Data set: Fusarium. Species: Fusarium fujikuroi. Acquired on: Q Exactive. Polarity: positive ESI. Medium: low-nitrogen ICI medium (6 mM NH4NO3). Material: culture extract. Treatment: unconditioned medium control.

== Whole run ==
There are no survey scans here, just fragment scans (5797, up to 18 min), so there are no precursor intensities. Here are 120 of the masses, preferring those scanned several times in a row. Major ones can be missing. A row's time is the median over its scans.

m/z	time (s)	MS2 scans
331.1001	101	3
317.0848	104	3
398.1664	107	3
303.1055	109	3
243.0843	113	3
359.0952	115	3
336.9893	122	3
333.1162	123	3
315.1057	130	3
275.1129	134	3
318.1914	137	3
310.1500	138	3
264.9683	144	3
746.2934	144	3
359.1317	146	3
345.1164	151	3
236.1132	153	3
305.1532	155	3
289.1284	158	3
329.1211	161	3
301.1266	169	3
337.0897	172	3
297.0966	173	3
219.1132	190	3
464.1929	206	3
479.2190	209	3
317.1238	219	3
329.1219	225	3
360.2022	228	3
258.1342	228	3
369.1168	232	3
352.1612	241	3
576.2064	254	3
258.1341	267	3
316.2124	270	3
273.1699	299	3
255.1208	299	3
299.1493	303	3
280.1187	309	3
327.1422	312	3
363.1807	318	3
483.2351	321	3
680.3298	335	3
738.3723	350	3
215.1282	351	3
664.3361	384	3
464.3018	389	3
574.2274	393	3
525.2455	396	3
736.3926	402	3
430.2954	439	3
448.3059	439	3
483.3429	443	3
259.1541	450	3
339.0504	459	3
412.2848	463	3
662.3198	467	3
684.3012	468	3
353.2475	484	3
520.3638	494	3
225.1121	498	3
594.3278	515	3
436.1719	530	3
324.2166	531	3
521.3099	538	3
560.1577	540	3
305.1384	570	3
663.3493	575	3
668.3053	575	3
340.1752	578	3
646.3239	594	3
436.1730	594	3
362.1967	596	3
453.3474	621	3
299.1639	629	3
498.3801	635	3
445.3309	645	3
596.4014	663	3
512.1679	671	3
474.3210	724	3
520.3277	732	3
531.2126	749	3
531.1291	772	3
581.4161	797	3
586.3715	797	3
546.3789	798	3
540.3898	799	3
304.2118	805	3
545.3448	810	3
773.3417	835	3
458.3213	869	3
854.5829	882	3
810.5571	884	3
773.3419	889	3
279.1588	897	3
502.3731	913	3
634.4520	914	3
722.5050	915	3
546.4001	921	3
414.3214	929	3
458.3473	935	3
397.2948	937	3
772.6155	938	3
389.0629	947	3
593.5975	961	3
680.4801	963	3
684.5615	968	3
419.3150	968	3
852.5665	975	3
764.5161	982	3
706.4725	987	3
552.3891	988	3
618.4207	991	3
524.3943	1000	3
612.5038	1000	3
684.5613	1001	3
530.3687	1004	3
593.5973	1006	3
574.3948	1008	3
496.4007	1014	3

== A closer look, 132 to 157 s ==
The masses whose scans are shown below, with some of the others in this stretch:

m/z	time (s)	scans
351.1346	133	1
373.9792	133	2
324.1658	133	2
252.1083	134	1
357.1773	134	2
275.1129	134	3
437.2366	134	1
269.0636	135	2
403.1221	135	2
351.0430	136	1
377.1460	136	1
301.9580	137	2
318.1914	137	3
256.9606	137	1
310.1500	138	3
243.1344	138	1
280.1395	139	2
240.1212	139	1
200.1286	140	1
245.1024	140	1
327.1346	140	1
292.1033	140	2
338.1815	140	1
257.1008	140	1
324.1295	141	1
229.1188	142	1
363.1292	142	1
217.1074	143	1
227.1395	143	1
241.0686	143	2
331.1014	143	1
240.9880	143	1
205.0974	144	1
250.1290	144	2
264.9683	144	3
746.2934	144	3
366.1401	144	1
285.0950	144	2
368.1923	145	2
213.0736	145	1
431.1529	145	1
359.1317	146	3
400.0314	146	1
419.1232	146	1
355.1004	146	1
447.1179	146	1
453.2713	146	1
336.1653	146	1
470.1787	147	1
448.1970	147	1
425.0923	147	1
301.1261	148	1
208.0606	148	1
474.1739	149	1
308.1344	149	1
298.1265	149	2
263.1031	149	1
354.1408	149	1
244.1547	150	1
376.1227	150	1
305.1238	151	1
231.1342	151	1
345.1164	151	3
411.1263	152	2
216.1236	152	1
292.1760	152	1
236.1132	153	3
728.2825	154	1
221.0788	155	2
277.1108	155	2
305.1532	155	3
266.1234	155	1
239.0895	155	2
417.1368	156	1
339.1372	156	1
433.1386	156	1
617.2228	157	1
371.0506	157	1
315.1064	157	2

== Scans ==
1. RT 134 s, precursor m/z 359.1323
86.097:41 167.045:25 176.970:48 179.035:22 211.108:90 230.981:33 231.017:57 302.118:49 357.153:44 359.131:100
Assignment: Fragments with one fitting formula: 86.097 C5H12N+. Possible markers: 86.097 (leucine or isoleucine immonium). No formula scored well. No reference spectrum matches.

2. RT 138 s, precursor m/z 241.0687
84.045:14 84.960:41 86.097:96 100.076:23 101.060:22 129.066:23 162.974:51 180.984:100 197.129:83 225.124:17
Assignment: Fragments with one fitting formula: 129.066 C5H9N2O2+, 101.060 C5H9O2+, 84.045 C4H6NO+. No formula scored well. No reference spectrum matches.

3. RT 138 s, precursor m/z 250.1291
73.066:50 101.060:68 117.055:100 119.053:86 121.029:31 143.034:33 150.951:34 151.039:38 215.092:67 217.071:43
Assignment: Precursor loses H2O + NH3 to 215.092. Fragments with one fitting formula: 117.055 C5H9O3+, 101.060 C5H9O2+, 73.066 C4H9O+. No formula scored well. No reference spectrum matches.

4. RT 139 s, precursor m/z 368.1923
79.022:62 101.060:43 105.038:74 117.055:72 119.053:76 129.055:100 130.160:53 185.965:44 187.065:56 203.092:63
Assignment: Fragments with one fitting formula: 130.160 C8H20N+, 117.055 C5H9O3+, 101.060 C5H9O2+. No formula scored well. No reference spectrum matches.

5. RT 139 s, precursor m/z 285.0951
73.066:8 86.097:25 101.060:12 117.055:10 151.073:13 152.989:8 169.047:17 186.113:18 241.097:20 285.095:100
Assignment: Fragments with one fitting formula: 117.055 C5H9O3+, 101.060 C5H9O2+, 73.066 C4H9O+. No formula scored well. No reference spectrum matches.

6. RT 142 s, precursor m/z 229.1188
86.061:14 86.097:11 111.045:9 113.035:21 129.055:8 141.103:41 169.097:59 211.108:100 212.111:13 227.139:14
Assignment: Likely formula C10H16N2O4 ([M+H]+, ion C10H17N2O4+). Estimated probability 0.99.
Peak formulas, by exact mass: 211.108 C10H15N2O3+ (H2O lost); 169.097 C8H13N2O2+ (C2H4O2 lost); 141.103 C7H13N2O+ (C3H4O3 lost); 129.055 C6H9O3+ (C4H8N2O lost); 113.035 C4H5N2O2+ (C6H12O2 lost); 111.045 C6H7O2+ (C4H10N2O2 lost); 86.097 C5H12N+ (C5H5NO4 lost); 86.061 C4H8NO+ (C6H9NO3 lost)

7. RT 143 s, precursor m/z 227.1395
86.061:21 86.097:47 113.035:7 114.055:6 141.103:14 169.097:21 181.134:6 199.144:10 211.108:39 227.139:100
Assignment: Composition C11H19N2O3+; not identified further. Estimated probability 1.00.
Peak formulas, by exact mass: 227.139 C11H19N2O3+ (precursor); 211.108 C10H15N2O3+ (CH4 lost); 199.144 C10H19N2O2+ (CO lost); 181.134 C10H17N2O+ (CH2O2 lost); 169.097 C8H13N2O2+ (C3H6O lost); 141.103 C7H13N2O+ (C4H6O2 lost); 114.055 C5H8NO2+ (C6H11NO lost); 113.035 C4H5N2O2+ (C7H14O lost); 86.097 C5H12N+ (C6H7NO3 lost); 86.061 C4H8NO+ (C7H11NO2 lost)

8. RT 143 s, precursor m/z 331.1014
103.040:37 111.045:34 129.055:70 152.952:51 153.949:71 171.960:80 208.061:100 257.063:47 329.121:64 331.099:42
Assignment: Fragments with one fitting formula: 111.045 C6H7O2+, 103.040 C4H7O3+. No formula scored well. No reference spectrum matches.

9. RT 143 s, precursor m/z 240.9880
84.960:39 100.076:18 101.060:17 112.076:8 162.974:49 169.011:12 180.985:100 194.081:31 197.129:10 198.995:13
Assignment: No formula scored well. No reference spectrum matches.

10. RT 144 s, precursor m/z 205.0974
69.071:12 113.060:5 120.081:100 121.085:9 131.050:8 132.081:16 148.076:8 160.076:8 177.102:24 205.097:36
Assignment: [M+H]+ of C11H12N2O2; a weak lead is O=C1CNC(=O)C(Cc2ccccc2)N1 or something close to it. Estimated probability 0.55. Class: Carboxylic acids and derivatives.
Peak formulas, by exact mass: 177.102 C10H13N2O+ (CO lost); 160.076 C10H10NO+ (CH3NO lost); 148.076 C9H10NO+ (C2H3NO lost); 132.081 C9H10N+ (C2H3NO2 lost); 131.050 C9H7O+ (C2H6N2O lost); 120.081 C8H10N+ (C3H3NO2 lost); 113.060 C6H9O2+ (C5H4N2 lost); 69.071 C5H9+ (C6H4N2O2 lost)

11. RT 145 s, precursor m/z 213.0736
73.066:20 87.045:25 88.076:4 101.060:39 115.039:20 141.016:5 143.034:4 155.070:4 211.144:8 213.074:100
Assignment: Best ion formula, uncertain: C8H14NaO5+. This spectrum alone may not be enough to confirm it. Estimated probability 0.63.
Peak formulas, by exact mass: 213.074 C8H14NaO5+ (precursor); 155.070 C8H11O3+; 143.034 C6H7O4+; 141.016 C4H6NaO4+ (C4H8O lost); 115.039 C5H7O3+ (C3H7NaO2 lost); 101.060 C5H9O2+ (C3H5NaO3 lost); 87.045 C4H7O2+ (C4H7NaO3 lost); 73.066 C4H9O+ (C4H5NaO4 lost)

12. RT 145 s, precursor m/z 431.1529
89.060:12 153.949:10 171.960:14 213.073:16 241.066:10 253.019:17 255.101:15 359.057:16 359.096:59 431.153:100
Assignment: Reads as metal adduct ion. Estimated probability 0.60.

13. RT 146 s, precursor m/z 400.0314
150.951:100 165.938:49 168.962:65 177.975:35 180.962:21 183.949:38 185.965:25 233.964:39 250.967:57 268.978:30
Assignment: Reads as inorganic or metal-containing ion. Estimated probability 0.80.

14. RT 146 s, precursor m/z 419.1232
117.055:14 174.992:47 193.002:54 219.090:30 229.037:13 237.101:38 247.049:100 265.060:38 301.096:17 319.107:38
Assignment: Best ion formula, uncertain: C18H20ClN6O4+. Estimated probability 0.53.
Peak formulas, by exact mass: 319.107 C14H16ClN6O+ (C4H4O3 lost); 265.060 C10H10ClN6O+ (C8H10O3 lost); 174.992 C5H4ClN2O3+; 117.055 C5H9O3+

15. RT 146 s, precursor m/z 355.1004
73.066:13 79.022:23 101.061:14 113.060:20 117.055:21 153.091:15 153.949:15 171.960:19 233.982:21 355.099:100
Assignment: Fragments with one fitting formula: 117.055 C5H9O3+, 101.061 C5H9O2+, 73.066 C4H9O+. No formula scored well. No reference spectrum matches.

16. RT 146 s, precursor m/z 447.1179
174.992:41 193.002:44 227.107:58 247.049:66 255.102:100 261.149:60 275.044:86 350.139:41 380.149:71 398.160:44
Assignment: Probably not a sample metabolite as such: calcium adduct ion, CaC18H26NO8Na+. Estimated probability 0.57.

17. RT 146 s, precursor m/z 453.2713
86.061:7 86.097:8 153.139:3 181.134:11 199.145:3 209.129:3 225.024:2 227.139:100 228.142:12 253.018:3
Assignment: Composition C22H37N4O6+; not identified further. Estimated probability 1.00. Class: Carboxylic acids and derivatives.
Peak formulas, by exact mass: 227.139 C11H19N2O3+; 181.134 C10H17N2O+; 86.097 C5H12N+; 86.061 C4H8NO+

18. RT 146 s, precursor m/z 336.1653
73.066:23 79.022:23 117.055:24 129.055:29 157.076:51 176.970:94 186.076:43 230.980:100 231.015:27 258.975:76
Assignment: Best ion formula, uncertain: C14H26NO8+. A better scan would help confirm this. Some main peaks are unassigned, so the spectrum may be mixed.

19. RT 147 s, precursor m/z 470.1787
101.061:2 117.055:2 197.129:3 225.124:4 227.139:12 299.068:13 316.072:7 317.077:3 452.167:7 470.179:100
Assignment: Composition C23H29NNaO8+; not identified further. Another ion of the same compound would help confirm this.

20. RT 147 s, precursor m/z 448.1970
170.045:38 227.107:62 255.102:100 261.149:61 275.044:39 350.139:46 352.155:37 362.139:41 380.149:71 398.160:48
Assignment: Likely formula C23H29NO8 ([M+H]+, ion C23H30NO8+). Estimated probability 0.97.
Peak formulas, by exact mass: 398.160 C22H24NO6+; 380.149 C22H22NO5+; 362.139 C22H20NO4+; 352.155 C21H22NO4+; 350.139 C21H20NO4+; 275.044 C13H9NO6+•; 261.149 C16H21O3+ (C7H9NO5 lost); 255.102 C16H15O3+ (C7H15NO5 lost); 227.107 C15H15O2+; 170.045 C7H8NO4+

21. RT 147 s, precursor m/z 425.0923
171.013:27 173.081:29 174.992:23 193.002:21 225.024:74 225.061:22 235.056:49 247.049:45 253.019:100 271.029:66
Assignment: No formula scored well. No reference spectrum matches.

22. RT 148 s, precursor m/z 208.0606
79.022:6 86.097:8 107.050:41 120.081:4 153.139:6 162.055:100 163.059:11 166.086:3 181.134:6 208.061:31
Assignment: Likely formula C10H9NO4 ([M+H]+, ion C10H10NO4+). Estimated probability 0.91.
Structure candidates for C10H9NO4 [M+H]+, most likely first: O=C1NC(C(=O)O)Cc2ccc(O)cc21: 13%; JS-1, O=C(O)C1Cc2cc(O)c(O)cc2C=N1: 4%; not listed: 83%
Peak formulas, by exact mass: 208.061 C10H10NO4+ (precursor); 162.055 C9H8NO2+ (CH2O2 lost); 107.050 C7H7O+ (C3H3NO3 lost)

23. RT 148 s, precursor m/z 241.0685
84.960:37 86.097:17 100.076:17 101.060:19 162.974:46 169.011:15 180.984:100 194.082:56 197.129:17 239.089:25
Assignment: Fragments with one fitting formula: 101.060 C5H9O2+. No formula scored well. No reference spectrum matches.

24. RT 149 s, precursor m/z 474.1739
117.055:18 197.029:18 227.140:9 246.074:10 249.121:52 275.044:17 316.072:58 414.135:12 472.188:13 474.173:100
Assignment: Fragments with one fitting formula: 117.055 C5H9O3+. No formula scored well. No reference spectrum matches.

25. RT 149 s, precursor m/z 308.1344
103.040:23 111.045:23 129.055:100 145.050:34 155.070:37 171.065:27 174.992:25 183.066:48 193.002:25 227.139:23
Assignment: Likely formula C12H18O8 ([M+NH4]+, ion C12H22NO8+). Estimated probability 0.75.
Peak formulas, by exact mass: 183.066 C9H11O4+; 171.065 C8H11O4+ (C4H11NO4 lost); 155.070 C8H11O3+ (C4H11NO5 lost); 145.050 C6H9O4+ (C6H13NO4 lost); 129.055 C6H9O3+ (C6H13NO5 lost); 111.045 C6H7O2+ (C6H15NO6 lost); 103.040 C4H7O3+

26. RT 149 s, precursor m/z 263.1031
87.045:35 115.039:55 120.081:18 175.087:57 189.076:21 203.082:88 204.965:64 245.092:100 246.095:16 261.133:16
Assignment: [M+H]+ of C13H14N2O4; a weak lead is O=C(O)CC1NC(=O)C(Cc2ccccc2)NC1=O or something close to it. Estimated probability 0.51. Class: Carboxylic acids and derivatives.
Structure candidates for C13H14N2O4 [M+H]+, most likely first: O=C(O)CC1NC(=O)C(Cc2ccccc2)NC1=O: 42%; not listed: 58%
Peak formulas, by exact mass: 245.092 C13H13N2O3+ (H2O lost); 203.082 C11H11N2O2+ (C2H4O2 lost); 175.087 C10H11N2O+ (C3H4O3 lost); 120.081 C8H10N+ (C5H5NO4 lost); 115.039 C5H7O3+ (C8H8N2O lost); 87.045 C4H7O2+ (C9H8N2O2 lost)

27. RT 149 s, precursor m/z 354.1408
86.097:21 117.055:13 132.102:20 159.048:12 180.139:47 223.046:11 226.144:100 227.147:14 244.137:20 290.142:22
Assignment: Fragments with one fitting formula: 117.055 C5H9O3+, 86.097 C5H12N+. Possible markers: 86.097 (leucine or isoleucine immonium). No formula scored well. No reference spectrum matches.

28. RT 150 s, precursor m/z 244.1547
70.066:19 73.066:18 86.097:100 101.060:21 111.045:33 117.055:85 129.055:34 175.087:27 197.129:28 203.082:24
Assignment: Best ion formula, uncertain: C12H22NO4+. Estimated probability 0.77.
Peak formulas, by exact mass: 129.055 C6H9O3+ (C6H13NO lost); 117.055 C5H9O3+ (C7H13NO lost); 111.045 C6H7O2+ (C6H15NO2 lost); 101.060 C5H9O2+ (C7H13NO2 lost); 86.097 C5H12N+ (C7H10O4 lost); 73.066 C4H9O+ (C8H13NO3 lost); 70.066 C4H8N+ (C8H14O4 lost)

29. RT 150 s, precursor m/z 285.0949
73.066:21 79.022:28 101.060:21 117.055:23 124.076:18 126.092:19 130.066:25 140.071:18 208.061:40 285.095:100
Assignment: Fragments with one fitting formula: 130.066 C9H8N+, 126.092 C7H12NO+, 117.055 C5H9O3+, 101.060 C5H9O2+, 73.066 C4H9O+. Possible markers: 130.066 (indole methylene). No formula scored well. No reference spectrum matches.

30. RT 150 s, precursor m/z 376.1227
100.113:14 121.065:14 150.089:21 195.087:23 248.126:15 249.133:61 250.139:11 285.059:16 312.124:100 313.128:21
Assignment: Best ion formula, uncertain: C15H22NO10+. A better scan would help confirm this.

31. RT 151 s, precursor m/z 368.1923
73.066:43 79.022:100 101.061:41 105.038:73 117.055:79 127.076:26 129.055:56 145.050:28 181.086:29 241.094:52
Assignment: Fragments with one fitting formula: 117.055 C5H9O3+, 101.061 C5H9O2+, 73.066 C4H9O+. No formula scored well. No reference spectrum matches.

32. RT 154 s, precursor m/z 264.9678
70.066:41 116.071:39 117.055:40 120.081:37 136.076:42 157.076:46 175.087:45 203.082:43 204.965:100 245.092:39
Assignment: No formula scored well. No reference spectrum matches.

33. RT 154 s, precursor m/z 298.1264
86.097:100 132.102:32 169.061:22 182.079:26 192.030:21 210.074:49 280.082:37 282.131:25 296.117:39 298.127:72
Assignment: Fragments with one fitting formula: 86.097 C5H12N+. Possible markers: 86.097 (leucine or isoleucine immonium). No formula scored well. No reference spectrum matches.

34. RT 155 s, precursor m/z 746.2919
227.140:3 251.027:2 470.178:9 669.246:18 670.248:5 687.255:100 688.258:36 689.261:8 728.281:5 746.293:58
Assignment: Tentative formulas, best first: C39H44N3O12+, score 0.29. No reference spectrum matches.

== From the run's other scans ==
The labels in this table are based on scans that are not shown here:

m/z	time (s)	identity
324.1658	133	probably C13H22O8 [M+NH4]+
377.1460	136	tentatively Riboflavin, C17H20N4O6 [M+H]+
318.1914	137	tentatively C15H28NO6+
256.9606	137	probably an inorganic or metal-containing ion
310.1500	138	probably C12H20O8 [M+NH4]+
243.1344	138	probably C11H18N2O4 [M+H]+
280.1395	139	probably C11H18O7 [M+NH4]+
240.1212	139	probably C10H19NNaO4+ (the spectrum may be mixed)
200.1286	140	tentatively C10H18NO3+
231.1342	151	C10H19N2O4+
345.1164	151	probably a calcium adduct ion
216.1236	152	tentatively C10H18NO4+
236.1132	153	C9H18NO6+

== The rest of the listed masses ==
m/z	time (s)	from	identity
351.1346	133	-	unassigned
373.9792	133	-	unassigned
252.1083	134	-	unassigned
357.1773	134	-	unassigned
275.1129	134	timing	probably [M+H-H2O]+ of the molecule that gives 310.1500 (C12H20O8)
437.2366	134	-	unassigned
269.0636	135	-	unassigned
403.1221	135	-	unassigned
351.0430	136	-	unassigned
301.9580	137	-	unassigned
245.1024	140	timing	probably [M+H-H2O]+ of the molecule that gives 280.1395 (C11H18O7)
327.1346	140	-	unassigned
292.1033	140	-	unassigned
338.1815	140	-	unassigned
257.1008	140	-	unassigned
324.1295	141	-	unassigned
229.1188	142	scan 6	probably C10H16N2O4 [M+H]+
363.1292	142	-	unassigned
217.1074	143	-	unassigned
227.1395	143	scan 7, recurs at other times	C11H19N2O3+ (perhaps background, or a peak's tail)
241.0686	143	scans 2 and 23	unassigned
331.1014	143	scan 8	unassigned
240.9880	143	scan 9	unassigned
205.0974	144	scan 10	tentatively O=C1CNC(=O)C(Cc2ccccc2)N1 or an isomer, C11H12N2O2 [M+H]+
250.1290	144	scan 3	unassigned
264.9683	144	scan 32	unassigned
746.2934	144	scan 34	unassigned
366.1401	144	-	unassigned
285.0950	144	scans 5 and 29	unassigned
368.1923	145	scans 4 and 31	unassigned
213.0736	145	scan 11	tentatively C8H14NaO5+
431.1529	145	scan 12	probably a metal adduct ion
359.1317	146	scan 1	unassigned
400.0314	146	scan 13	probably an inorganic or metal-containing ion
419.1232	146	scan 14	tentatively C18H20ClN6O4+
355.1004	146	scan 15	unassigned
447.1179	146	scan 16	probably a calcium adduct ion
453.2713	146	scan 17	C22H37N4O6+
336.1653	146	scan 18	tentatively C14H26NO8+ (the spectrum may be mixed)
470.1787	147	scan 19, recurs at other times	probably C23H29NNaO8+ (perhaps background, or a peak's tail)
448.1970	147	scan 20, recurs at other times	probably C23H29NO8 [M+H]+ (perhaps background, or a peak's tail)
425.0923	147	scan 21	unassigned
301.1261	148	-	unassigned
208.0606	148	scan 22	probably C10H9NO4 [M+H]+
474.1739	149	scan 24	unassigned
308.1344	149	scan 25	probably C12H18O8 [M+NH4]+
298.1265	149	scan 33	unassigned
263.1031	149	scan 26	tentatively O=C(O)CC1NC(=O)C(Cc2ccccc2)NC1=O or an isomer, C13H14N2O4 [M+H]+
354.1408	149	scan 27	unassigned
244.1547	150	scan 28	tentatively C12H22NO4+
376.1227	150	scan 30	tentatively C15H22NO10+
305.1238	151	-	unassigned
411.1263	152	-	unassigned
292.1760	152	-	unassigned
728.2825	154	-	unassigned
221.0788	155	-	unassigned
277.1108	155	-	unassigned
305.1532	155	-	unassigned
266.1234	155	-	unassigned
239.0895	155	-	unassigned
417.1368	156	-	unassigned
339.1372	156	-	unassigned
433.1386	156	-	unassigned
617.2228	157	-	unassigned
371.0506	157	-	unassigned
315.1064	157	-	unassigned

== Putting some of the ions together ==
- At 138 s, 2 masses probably come from one molecule, C12H20O8: 310.1500 [M+NH4]+ and 275.1129 [M+H-H2O]+.
- At 139 s, 2 masses probably come from one molecule, C11H18O7: 280.1395 [M+NH4]+ and 245.1024 [M+H-H2O]+.